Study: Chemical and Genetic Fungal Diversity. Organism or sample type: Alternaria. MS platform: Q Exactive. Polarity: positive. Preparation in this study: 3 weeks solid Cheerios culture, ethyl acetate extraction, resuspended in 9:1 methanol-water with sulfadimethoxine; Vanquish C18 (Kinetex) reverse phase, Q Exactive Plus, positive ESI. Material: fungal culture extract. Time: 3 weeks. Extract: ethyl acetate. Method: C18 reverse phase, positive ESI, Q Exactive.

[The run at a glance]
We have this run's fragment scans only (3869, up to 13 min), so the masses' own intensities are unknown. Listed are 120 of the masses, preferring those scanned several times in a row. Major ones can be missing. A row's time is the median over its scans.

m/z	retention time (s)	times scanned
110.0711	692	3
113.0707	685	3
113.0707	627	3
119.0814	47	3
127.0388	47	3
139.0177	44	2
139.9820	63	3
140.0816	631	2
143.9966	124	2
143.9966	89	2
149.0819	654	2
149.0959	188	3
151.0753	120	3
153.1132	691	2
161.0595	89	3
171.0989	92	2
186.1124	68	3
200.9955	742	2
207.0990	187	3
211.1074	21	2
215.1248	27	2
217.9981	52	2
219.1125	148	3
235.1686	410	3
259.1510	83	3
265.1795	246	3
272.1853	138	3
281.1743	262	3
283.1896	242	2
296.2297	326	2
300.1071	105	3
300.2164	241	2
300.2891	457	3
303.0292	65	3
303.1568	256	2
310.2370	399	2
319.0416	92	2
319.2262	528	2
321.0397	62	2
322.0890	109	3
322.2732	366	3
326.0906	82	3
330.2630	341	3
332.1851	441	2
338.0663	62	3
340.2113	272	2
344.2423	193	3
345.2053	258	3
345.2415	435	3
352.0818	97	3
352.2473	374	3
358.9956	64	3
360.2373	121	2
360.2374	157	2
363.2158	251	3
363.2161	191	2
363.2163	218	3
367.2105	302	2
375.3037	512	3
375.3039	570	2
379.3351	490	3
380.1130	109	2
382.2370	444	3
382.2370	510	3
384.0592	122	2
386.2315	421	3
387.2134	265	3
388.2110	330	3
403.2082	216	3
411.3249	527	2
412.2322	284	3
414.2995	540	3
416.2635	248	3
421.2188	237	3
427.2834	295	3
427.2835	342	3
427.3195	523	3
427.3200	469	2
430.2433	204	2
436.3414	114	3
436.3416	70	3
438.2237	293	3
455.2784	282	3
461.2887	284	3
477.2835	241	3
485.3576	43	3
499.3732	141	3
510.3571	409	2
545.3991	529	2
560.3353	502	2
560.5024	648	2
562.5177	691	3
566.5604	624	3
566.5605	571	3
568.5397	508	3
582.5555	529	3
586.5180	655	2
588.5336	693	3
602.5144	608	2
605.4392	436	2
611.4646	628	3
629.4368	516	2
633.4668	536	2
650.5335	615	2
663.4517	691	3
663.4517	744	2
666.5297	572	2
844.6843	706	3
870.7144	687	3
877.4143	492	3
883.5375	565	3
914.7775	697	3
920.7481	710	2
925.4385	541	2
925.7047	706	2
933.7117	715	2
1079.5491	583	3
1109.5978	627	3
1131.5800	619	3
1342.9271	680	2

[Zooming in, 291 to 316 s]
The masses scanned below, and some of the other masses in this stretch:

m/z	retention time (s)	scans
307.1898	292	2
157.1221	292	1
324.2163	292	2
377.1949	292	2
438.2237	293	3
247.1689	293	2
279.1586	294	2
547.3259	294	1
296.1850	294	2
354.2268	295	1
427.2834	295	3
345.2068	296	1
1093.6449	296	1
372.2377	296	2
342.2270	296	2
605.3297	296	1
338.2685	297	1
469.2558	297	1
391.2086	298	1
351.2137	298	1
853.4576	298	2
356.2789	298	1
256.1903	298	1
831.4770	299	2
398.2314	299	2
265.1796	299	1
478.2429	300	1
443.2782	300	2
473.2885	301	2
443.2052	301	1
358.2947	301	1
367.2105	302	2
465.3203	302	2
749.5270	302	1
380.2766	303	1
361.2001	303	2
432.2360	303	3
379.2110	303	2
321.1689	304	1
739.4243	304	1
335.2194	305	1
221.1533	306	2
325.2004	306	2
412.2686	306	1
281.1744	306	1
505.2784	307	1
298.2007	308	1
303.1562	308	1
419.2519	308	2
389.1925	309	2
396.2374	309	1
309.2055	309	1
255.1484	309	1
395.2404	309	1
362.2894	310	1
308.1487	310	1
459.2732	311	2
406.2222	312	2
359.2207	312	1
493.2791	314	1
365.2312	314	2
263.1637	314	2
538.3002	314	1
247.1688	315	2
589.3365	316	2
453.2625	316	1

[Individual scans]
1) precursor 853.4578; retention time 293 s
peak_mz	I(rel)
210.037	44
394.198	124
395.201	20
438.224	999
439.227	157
Best ion formula, uncertain: C48H66N2NaO10+. Another ion of the same compound would help confirm this.
Peaks:
- 210.037 C7H9NNaO5+
- 394.198 C22H29NNaO4+
- 438.224 C24H33NNaO5+

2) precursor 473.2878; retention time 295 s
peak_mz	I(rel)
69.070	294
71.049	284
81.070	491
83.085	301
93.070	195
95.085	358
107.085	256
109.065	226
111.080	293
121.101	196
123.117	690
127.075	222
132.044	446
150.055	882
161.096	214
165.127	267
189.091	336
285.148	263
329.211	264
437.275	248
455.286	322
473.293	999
Fragments with one fitting formula: 165.127 C11H17O+, 127.075 C7H11O2+, 123.117 C9H15+, 111.080 C7H11O+, 109.065 C7H9O+, 107.085 C8H11+, 95.085 C7H11+, 93.070 C7H9+, 83.085 C6H11+, 81.070 C6H9+, 71.049 C4H7O+, 69.070 C5H9+.

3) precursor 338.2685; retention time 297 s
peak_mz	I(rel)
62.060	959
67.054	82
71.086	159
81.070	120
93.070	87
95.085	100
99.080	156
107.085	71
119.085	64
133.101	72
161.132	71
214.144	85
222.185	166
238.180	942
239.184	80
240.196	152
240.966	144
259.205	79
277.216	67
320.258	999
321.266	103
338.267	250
Likely the lipid NAE 18:3;O (C20H35NO3, [M+H]+).
Peaks:
- 62.060 C2H8NO+
- 67.054 C5H7+
- 71.086 C5H11+
- 81.070 C6H9+
- 93.070 C7H9+
- 95.085 C7H11+
- 99.080 C6H11O+
- 107.085 C8H11+
- 119.085 C9H11+
- 133.101 C10H13+
- 161.132 C12H17+
- 214.144 C11H20NO3+
- 222.185 C14H24NO+
- 238.180 C14H24NO2+
- 240.196 C14H26NO2+ loss of C6H10O
- 259.205 C18H27O+
- 277.216 C18H29O2+ loss of C2H7NO
- 320.258 C20H34NO2+ loss of H2O
- 321.266 C20H35NO2+•
- 338.267 C20H36NO3+ precursor

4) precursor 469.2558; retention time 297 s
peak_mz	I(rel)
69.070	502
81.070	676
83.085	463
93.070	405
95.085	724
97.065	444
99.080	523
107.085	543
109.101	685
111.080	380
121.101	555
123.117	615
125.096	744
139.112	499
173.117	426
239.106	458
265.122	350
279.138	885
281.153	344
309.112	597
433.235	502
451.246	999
Neutral losses: H2O to 451.246, 2 H2O to 433.235. Fragments with one fitting formula: 173.117 C9H17O3+, 139.112 C9H15O+, 125.096 C8H13O+, 123.117 C9H15+, 111.080 C7H11O+, 109.101 C8H13+, 107.085 C8H11+, 99.080 C6H11O+, 97.065 C6H9O+, 95.085 C7H11+, 93.070 C7H9+, 83.085 C6H11+, 81.070 C6H9+, 69.070 C5H9+. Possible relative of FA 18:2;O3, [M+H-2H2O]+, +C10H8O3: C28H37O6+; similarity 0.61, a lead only.

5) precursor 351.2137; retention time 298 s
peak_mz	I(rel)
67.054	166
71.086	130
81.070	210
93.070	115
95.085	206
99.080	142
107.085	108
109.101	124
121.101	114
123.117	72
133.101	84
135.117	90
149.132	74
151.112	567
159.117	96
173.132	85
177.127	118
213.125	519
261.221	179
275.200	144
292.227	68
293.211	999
Best ion formula, uncertain: C18H32NaO5+. Another ion of the same compound would help confirm this.
Peaks:
- 67.054 C5H7+
- 71.086 C5H11+
- 81.070 C6H9+
- 93.070 C7H9+
- 95.085 C7H11+
- 99.080 C6H11O+
- 107.085 C8H11+
- 109.101 C8H13+
- 123.117 C9H15+
- 133.101 C10H13+
- 135.117 C10H15+
- 149.132 C11H17+
- 151.112 C10H15O+
- 159.117 C12H15+
- 173.132 C13H17+
- 177.127 C12H17O+
- 275.200 C18H27O2+
- 293.211 C18H29O3+

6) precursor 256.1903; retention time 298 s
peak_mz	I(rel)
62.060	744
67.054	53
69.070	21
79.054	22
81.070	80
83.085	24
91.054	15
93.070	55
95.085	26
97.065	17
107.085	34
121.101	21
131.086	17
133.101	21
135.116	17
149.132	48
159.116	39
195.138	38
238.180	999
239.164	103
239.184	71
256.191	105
Tentatively the lipid NAE 12:2;O (C14H25NO3, [M+H]+).
Peaks:
- 62.060 C2H8NO+
- 67.054 C5H7+
- 81.070 C6H9+
- 93.070 C7H9+
- 149.132 C11H17+
- 238.180 C14H24NO2+ loss of H2O
- 239.164 C14H23O3+ loss of NH3
- 256.191 C14H26NO3+ precursor

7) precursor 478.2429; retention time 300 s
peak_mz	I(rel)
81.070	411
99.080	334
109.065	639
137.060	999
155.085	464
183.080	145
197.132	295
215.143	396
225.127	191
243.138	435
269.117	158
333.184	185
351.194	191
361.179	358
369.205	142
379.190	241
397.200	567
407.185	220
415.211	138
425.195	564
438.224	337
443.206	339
Ion C25H36NO8+, likely [M+NH4]+ of C25H32O8; structure open.
Peaks:
- 81.070 C6H9+
- 99.080 C6H11O+
- 109.065 C7H9O+
- 137.060 C8H9O2+
- 155.085 C12H11+
- 183.080 C13H11O+
- 197.132 C15H17+
- 215.143 C15H19O+
- 225.127 C16H17O+
- 243.138 C16H19O2+
- 269.117 C17H17O3+
- 333.184 C23H25O2+
- 351.194 C23H27O3+
- 361.179 C24H25O3+
- 369.205 C23H29O4+
- 379.190 C24H27O4+
- 397.200 C24H29O5+
- 407.185 C25H27O5+
- 415.211 C24H31O6+ loss of CH5NO2
- 425.195 C25H29O6+ loss of 2 H2O + NH3
- 438.224 C23H34O8+•
- 443.206 C25H31O7+ loss of H2O + NH3

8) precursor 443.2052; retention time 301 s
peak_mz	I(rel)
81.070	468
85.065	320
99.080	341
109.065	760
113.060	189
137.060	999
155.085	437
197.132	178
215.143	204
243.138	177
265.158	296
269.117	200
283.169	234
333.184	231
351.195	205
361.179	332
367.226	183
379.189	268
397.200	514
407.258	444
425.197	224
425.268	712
Comes out with scan 7, and the two masses fit one molecule, C25H32O8, as [M+NH4]+ there and [M+H-H2O]+ here. So this ion is probably C25H31O7+.
Peaks:
- 81.070 C6H9+
- 85.065 C5H9O+
- 99.080 C6H11O+
- 109.065 C7H9O+
- 113.060 C6H9O2+
- 137.060 C8H9O2+
- 155.085 C12H11+
- 197.132 C15H17+
- 215.143 C15H19O+
- 243.138 C16H19O2+
- 265.158 C19H21O+
- 269.117 C17H17O3+
- 283.169 C19H23O2+
- 333.184 C23H25O2+
- 351.195 C23H27O3+ loss of C2H4O4
- 361.179 C24H25O3+
- 379.189 C24H27O4+ loss of CH2O2 + H2O
- 397.200 C24H29O5+ loss of CH2O2
- 425.197 C25H29O6+ loss of H2O

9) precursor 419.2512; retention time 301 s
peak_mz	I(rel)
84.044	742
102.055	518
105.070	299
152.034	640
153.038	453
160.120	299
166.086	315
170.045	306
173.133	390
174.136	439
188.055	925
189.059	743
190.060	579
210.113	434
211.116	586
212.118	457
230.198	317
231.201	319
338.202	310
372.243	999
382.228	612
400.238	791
Fragments with one fitting formula: 170.045 C7H8NO4+, 166.086 C9H12NO2+, 105.070 C8H9+, 102.055 C4H8NO2+, 84.044 C4H6NO+. Often a marker: 84.044 (glutamate or glutamine fragment); isomers are possible.

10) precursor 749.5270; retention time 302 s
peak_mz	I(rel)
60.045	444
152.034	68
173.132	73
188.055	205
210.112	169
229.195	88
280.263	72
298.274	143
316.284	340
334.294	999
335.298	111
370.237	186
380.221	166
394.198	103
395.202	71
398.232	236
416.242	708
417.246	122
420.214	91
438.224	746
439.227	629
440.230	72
Fragments with one fitting formula: 173.132 C13H17+, 60.045 C2H6NO+.

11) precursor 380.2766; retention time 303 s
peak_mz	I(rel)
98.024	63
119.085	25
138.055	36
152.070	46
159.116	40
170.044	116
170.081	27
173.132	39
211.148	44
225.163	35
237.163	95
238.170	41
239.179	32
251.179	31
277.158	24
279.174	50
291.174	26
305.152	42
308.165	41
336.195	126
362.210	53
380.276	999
Composition C20H39NNaO4+; not identified further. Another ion of the same compound would help confirm this.

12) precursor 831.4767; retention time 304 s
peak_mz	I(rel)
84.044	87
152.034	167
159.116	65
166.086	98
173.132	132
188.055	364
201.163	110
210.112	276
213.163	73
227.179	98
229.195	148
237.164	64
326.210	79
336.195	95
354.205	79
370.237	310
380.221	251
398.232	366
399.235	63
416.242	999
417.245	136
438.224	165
Best ion formula, uncertain: C48H67N2O10+.
Peaks:
- 84.044 C4H6NO+
- 152.034 C7H6NO3+
- 159.116 C12H15+
- 166.086 C9H12NO2+
- 173.132 C13H17+
- 188.055 C7H10NO5+
- 201.163 C15H21+
- 210.112 C11H16NO3+
- 213.163 C16H21+
- 227.179 C17H23+
- 229.195 C17H25+
- 237.164 C18H21+
- 326.210 C21H28NO2+
- 336.195 C22H26NO2+
- 354.205 C22H28NO3+
- 370.237 C23H32NO3+
- 380.221 C24H30NO3+
- 398.232 C24H32NO4+
- 416.242 C24H34NO5+
- 438.224 C23H34O8+•

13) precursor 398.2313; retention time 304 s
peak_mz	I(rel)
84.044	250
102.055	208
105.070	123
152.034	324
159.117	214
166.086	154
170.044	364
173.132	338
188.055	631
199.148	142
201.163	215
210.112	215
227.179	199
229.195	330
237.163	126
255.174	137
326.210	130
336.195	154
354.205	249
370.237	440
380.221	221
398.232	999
Ion C24H32NO4+, likely [M+H]+ of C24H31NO4; structure open. Class: Pyrrolines.
Peaks:
- 84.044 C4H6NO+
- 102.055 C4H8NO2+
- 105.070 C8H9+
- 152.034 C7H6NO3+
- 159.117 C12H15+
- 166.086 C9H12NO2+
- 170.044 C7H8NO4+
- 173.132 C13H17+
- 199.148 C15H19+
- 201.163 C15H21+
- 210.112 C11H16NO3+
- 227.179 C17H23+
- 229.195 C17H25+
- 237.163 C18H21+
- 255.174 C18H23O+
- 326.210 C21H28NO2+ loss of C3H4O2
- 336.195 C22H26NO2+ loss of C2H6O2
- 354.205 C22H28NO3+ loss of C2H4O
- 370.237 C23H32NO3+ loss of CO
- 380.221 C24H30NO3+ loss of H2O
- 398.232 C24H32NO4+ precursor
Structure candidates for C24H31NO4 [M+H]+, most likely first:
- 0.15 Altercrasin E, CC=CC1C=C2C=CC3CC(C)CCC3C2(C)C(=O)C12C(=O)NC(C(C)O)C2=O
- 0.10 CC=CC=CC1C=CC2CC(C)C=CC2C1(C)C(O)=C1C(=O)NC(C(C)O)C1=O (in silico)
- 0.75 not listed

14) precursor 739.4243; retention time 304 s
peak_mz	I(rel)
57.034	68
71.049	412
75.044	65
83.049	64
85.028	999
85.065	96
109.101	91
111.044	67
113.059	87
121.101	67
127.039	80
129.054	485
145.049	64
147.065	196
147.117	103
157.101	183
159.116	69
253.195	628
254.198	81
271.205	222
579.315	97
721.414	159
[M+H]+ of C39H62O13; a weak lead is CC1OC(OC2C(OC3CCC4(C)C(=CCC5C4CCC4(C)C5CC5OC6(CCC(CO)CO6)C(C)C54)C3)OC(CO)C(O)C2O)C(O)C(O)C1O or something close to it. Class: Steroids and steroid derivatives.
Peaks:
- 57.034 C3H5O+
- 71.049 C4H7O+
- 75.044 C3H7O2+
- 83.049 C5H7O+
- 85.028 C4H5O2+
- 85.065 C5H9O+
- 109.101 C8H13+
- 111.044 C6H7O2+
- 113.059 C6H9O2+
- 127.039 C6H7O3+
- 129.054 C6H9O3+
- 145.049 C6H9O4+
- 147.065 C6H11O4+
- 147.117 C11H15+
- 157.101 C12H13+
- 159.116 C12H15+
- 253.195 C19H25+
- 271.205 C19H27O+
- 579.315 C31H47O10+
- 721.414 C39H61O12+ loss of H2O

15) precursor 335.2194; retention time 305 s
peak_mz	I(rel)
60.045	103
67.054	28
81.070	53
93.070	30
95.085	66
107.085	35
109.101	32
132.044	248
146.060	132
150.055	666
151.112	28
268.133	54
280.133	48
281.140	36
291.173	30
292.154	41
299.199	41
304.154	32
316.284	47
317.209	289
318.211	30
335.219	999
Best ion formula, uncertain: C18H32NaO4+. A better scan would help confirm this.

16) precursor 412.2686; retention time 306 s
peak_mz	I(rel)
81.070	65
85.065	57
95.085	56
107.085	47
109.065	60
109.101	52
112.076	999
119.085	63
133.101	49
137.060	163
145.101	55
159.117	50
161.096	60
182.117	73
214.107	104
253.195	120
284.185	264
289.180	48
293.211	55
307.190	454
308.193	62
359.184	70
Composition C22H38NO6+; not identified further. A better scan would help confirm this.
Peaks:
- 81.070 C6H9+
- 85.065 C5H9O+
- 95.085 C7H11+
- 107.085 C8H11+
- 109.065 C7H9O+
- 109.101 C8H13+
- 112.076 C6H10NO+
- 119.085 C9H11+
- 133.101 C10H13+
- 137.060 C8H9O2+
- 145.101 C11H13+
- 159.117 C12H15+
- 161.096 C11H13O+
- 182.117 C10H16NO2+
- 214.107 C10H16NO4+
- 253.195 C19H25+
- 284.185 C15H26NO4+
- 293.211 C18H29O3+
- 307.190 C18H27O4+

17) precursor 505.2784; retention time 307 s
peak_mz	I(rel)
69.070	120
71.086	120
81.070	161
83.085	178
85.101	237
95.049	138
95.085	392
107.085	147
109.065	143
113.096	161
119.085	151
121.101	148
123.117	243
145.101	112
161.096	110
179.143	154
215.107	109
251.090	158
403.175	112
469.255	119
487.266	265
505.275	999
Fragments with one fitting formula: 145.101 C11H13+, 123.117 C9H15+, 119.085 C9H11+, 113.096 C7H13O+, 109.065 C7H9O+, 107.085 C8H11+, 95.085 C7H11+, 95.049 C6H7O+, 85.101 C6H13+, 83.085 C6H11+, 81.070 C6H9+, 71.086 C5H11+, 69.070 C5H9+.

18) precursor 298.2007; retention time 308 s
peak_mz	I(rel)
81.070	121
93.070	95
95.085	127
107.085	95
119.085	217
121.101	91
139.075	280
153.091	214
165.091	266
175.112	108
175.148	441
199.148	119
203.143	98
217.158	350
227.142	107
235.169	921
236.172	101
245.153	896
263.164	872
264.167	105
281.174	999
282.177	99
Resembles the [M+NH4]+ spectrum of Ambrosic acid (C=C(C(=O)O)C1CC2(C)C(=O)CCC23OC1CC3C, m/z 282.1700); the precursor differs by +CH4. So [M+NH4]+ of C16H24O4. The scaffold is a hypothesis.
Peaks:
- 81.070 C6H9+
- 107.085 C8H11+
- 119.085 C9H11+
- 175.148 C13H19+
- 199.148 C15H19+
- 203.143 C14H19O+
- 217.158 C15H21O+
- 227.142 C16H19O+
- 235.169 C15H23O2+ loss of CH5NO2
- 245.153 C16H21O2+ loss of 2 H2O + NH3
- 263.164 C16H23O3+ loss of H2O + NH3
- 281.174 C16H25O4+ loss of NH3

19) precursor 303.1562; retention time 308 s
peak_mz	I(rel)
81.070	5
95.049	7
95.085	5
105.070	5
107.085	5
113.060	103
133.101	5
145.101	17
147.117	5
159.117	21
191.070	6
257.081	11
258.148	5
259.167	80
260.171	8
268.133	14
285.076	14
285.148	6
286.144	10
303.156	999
Elutes with scan 18, and the two masses fit one molecule, C16H24O4, as [M+NH4]+ there and [M+Na]+ here. So this ion is probably C16H24NaO4+.
Peaks:
- 81.070 C6H9+
- 95.049 C6H7O+
- 95.085 C7H11+
- 105.070 C8H9+
- 107.085 C8H11+
- 113.060 C6H9O2+
- 133.101 C10H13+
- 145.101 C11H13+
- 147.117 C11H15+
- 159.117 C12H15+
- 191.070 C11H11O3+
- 259.167 C15H24NaO2+ loss of CO2
- 303.156 C16H24NaO4+ precursor

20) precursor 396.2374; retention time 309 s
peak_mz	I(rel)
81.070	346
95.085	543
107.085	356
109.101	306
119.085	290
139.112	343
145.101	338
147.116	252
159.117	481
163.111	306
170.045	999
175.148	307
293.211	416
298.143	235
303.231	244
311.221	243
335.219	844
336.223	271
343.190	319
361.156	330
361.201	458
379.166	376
Best ion formula, uncertain: C21H34NO6+.
Peaks:
- 81.070 C6H9+
- 95.085 C7H11+
- 107.085 C8H11+
- 109.101 C8H13+
- 119.085 C9H11+
- 139.112 C9H15O+
- 145.101 C11H13+
- 147.116 C11H15+
- 159.117 C12H15+
- 163.111 C11H15O+
- 170.045 C7H8NO4+
- 175.148 C13H19+
- 293.211 C18H29O3+
- 298.143 C18H20NO3+
- 303.231 C20H31O2+ loss of CH3NO4
- 311.221 C18H31O4+ loss of C3H3NO2
- 343.190 C21H27O4+ loss of 2 H2O + NH3
- 361.201 C21H29O5+ loss of H2O + NH3

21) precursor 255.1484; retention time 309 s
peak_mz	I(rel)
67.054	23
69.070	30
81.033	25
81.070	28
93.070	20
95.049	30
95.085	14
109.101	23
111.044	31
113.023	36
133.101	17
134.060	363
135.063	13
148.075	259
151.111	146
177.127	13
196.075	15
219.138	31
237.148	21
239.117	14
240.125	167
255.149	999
Ion C16H19N2O+, likely [M+H]+ of C16H18N2O; structure open. A better scan would help confirm this.
Peaks:
- 67.054 C5H7+
- 69.070 C5H9+
- 81.033 C5H5O+
- 81.070 C6H9+
- 93.070 C7H9+
- 95.049 C6H7O+
- 109.101 C8H13+
- 133.101 C10H13+
- 134.060 C8H8NO+
- 148.075 C9H10NO+
- 151.111 C10H15O+
- 196.075 C13H10NO+ loss of C3H9N
- 240.125 C15H16N2O+•
- 255.149 C16H19N2O+ precursor
Structure candidates for C16H18N2O [M+H]+, most likely first:
- 0.45 N,N-dimethyl-4-[4-(methylamino)benzoyl]aniline, CNc1ccc(C(=O)c2ccc(N(C)C)cc2)cc1
- 0.55 not listed

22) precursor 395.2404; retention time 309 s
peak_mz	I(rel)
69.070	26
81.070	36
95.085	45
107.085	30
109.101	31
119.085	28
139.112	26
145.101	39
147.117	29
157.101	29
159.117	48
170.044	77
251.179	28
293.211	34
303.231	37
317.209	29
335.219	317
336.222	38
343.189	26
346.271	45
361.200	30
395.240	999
Neutral losses: C2H4O2 to 335.219. Fragments with one fitting formula: 170.044 C7H8NO4+, 159.117 C12H15+, 157.101 C12H13+, 147.117 C11H15+, 145.101 C11H13+, 139.112 C9H15O+, 119.085 C9H11+, 109.101 C8H13+, 107.085 C8H11+, 95.085 C7H11+, 81.070 C6H9+, 69.070 C5H9+.

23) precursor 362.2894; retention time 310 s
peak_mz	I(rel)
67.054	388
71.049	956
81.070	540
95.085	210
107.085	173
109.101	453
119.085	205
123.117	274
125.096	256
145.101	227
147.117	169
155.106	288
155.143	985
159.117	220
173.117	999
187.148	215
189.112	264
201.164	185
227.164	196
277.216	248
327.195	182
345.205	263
Tentatively the lipid FA 19:1;O3 (C19H36O5, [M+NH4]+).
Peaks:
- 67.054 C5H7+
- 71.049 C4H7O+
- 81.070 C6H9+
- 95.085 C7H11+
- 107.085 C8H11+
- 109.101 C8H13+
- 119.085 C9H11+
- 123.117 C9H15+
- 125.096 C8H13O+
- 145.101 C11H13+
- 147.117 C11H15+
- 155.106 C9H15O2+
- 155.143 C10H19O+
- 159.117 C12H15+
- 173.117 C9H17O3+
- 187.148 C14H19+
- 189.112 C9H17O4+
- 277.216 C18H29O2+

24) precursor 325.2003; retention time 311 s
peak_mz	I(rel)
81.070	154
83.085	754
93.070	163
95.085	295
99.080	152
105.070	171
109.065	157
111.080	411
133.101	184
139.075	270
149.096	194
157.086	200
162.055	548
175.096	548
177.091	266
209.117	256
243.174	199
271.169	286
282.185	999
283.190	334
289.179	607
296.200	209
Composition C18H29O5+; not identified further.
Peaks:
- 81.070 C6H9+
- 83.085 C6H11+
- 93.070 C7H9+
- 95.085 C7H11+
- 99.080 C6H11O+
- 105.070 C8H9+
- 109.065 C7H9O+
- 111.080 C7H11O+
- 133.101 C10H13+
- 139.075 C8H11O2+
- 149.096 C10H13O+
- 157.086 C8H13O3+
- 175.096 C8H15O4+
- 177.091 C11H13O2+
- 209.117 C12H17O3+
- 243.174 C17H23O+
- 271.169 C18H23O2+ loss of 3 H2O
- 289.179 C18H25O3+ loss of 2 H2O

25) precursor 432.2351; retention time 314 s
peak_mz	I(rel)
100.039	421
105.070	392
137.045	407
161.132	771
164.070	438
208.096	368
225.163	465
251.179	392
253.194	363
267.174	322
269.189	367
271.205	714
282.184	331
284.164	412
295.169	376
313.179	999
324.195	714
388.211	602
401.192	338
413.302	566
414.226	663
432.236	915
Best ion formula, uncertain: C22H35NNaO6+. Another ion of the same compound would help confirm this.
Peaks:
- 100.039 C4H6NO2+
- 105.070 C8H9+
- 161.132 C12H17+
- 164.070 C9H10NO2+
- 208.096 C11H14NO3+
- 225.163 C17H21+
- 251.179 C19H23+
- 253.194 C19H25+
- 267.174 C19H23O+
- 269.189 C19H25O+
- 271.205 C19H27O+
- 282.184 C19H24NO+
- 295.169 C20H23O2+
- 313.179 C20H25O3+
- 324.195 C21H26NO2+
- 401.192 C21H30NaO6+ loss of CH5N
- 432.236 C22H35NNaO6+ precursor

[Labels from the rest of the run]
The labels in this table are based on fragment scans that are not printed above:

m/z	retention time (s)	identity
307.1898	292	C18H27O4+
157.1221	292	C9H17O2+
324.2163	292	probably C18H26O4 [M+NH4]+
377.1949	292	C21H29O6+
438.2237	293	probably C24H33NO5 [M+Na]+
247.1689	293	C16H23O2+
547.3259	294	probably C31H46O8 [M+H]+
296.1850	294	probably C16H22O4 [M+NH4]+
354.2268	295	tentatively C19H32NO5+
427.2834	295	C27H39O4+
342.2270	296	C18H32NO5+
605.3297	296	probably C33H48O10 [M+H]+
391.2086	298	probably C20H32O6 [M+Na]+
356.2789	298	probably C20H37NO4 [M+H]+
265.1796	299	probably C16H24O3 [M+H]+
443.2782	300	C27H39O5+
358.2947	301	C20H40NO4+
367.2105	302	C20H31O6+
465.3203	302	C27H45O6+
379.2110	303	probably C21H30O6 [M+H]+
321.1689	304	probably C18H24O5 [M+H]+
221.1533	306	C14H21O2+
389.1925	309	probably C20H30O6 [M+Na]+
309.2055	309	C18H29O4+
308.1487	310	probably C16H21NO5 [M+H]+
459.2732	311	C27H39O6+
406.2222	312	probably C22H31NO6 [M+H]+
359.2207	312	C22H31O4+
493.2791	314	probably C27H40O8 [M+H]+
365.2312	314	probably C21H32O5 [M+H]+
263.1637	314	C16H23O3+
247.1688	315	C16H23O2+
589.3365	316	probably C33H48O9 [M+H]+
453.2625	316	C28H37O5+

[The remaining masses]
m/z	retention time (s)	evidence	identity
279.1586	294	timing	probably [M+H]+ of the molecule that gives 296.1850 (C16H22O4)
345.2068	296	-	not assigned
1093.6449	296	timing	probably [2M+H]+ of the molecule that gives 547.3259 (C31H46O8)
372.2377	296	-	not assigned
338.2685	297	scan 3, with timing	likely NAE 18:3;O, C20H35NO3 [M+H]+, though it may just be [M+H-H2O]+ of the molecule that gives 356.2789 (C20H37NO4)
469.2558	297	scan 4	not assigned
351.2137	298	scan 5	tentatively C18H32NaO5+
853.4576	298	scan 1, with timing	probably [2M+Na]+ of the molecule that gives 438.2237 (C24H33NO5)
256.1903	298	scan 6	tentatively NAE 12:2;O, C14H25NO3 [M+H]+
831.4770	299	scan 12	tentatively C48H67N2O10+
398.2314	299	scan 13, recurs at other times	probably C24H31NO4 [M+H]+ (perhaps background, or a peak's tail)
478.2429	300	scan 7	probably C25H32O8 [M+NH4]+
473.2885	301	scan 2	not assigned
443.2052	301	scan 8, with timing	probably [M+H-H2O]+ of the molecule that gives 478.2429 (C25H32O8)
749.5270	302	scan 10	not assigned
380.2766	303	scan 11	probably C20H39NNaO4+
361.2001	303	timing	probably [M+H-H2O]+ of the molecule that gives 379.2110 (C21H30O6)
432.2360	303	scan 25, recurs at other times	tentatively C22H35NNaO6+ (perhaps background, or a peak's tail)
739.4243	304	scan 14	tentatively CC1OC(OC2C(OC3CCC4(C)C(=CCC5C4CCC4(C)C5CC5OC6(CCC(CO)CO6)C(C)C54)C3)OC(CO)C(O)C2O)C(O)C(O)C1O or an isomer, C39H62O13 [M+H]+
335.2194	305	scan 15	tentatively C18H32NaO4+
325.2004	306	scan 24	C18H29O5+
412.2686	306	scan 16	probably C22H38NO6+
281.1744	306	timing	probably [M+H]+ of the molecule that gives 298.2007 (C16H24O4)
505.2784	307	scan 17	not assigned
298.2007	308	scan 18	probably C16H24O4 [M+NH4]+
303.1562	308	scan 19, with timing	probably [M+Na]+ of the molecule that gives 298.2007 (C16H24O4)
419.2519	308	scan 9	not assigned
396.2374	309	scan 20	tentatively C21H34NO6+
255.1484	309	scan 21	probably C16H18N2O [M+H]+
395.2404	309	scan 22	not assigned
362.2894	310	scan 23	tentatively FA 19:1;O3, C19H36O5 [M+NH4]+
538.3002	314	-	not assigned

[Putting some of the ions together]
- At 293 s, 2 masses probably come from one molecule, C24H33NO5: 438.2237 [M+Na]+ and 853.4576 [2M+Na]+.
- At 294 s, 2 masses probably come from one molecule, C31H46O8: 547.3259 [M+H]+ and 1093.6449 [2M+H]+.
- At 294 s, 2 masses probably come from one molecule, C16H22O4: 296.1850 [M+NH4]+ and 279.1586 [M+H]+.
- At 300 s, 2 masses probably come from one molecule, C25H32O8: 478.2429 [M+NH4]+ and 443.2052 [M+H-H2O]+.
- At 303 s, 2 masses probably come from one molecule, C21H30O6: 379.2110 [M+H]+ and 361.2001 [M+H-H2O]+.
- At 308 s, 3 masses probably come from one molecule, C16H24O4: 298.2007 [M+NH4]+, 281.1744 [M+H]+ and 303.1562 [M+Na]+.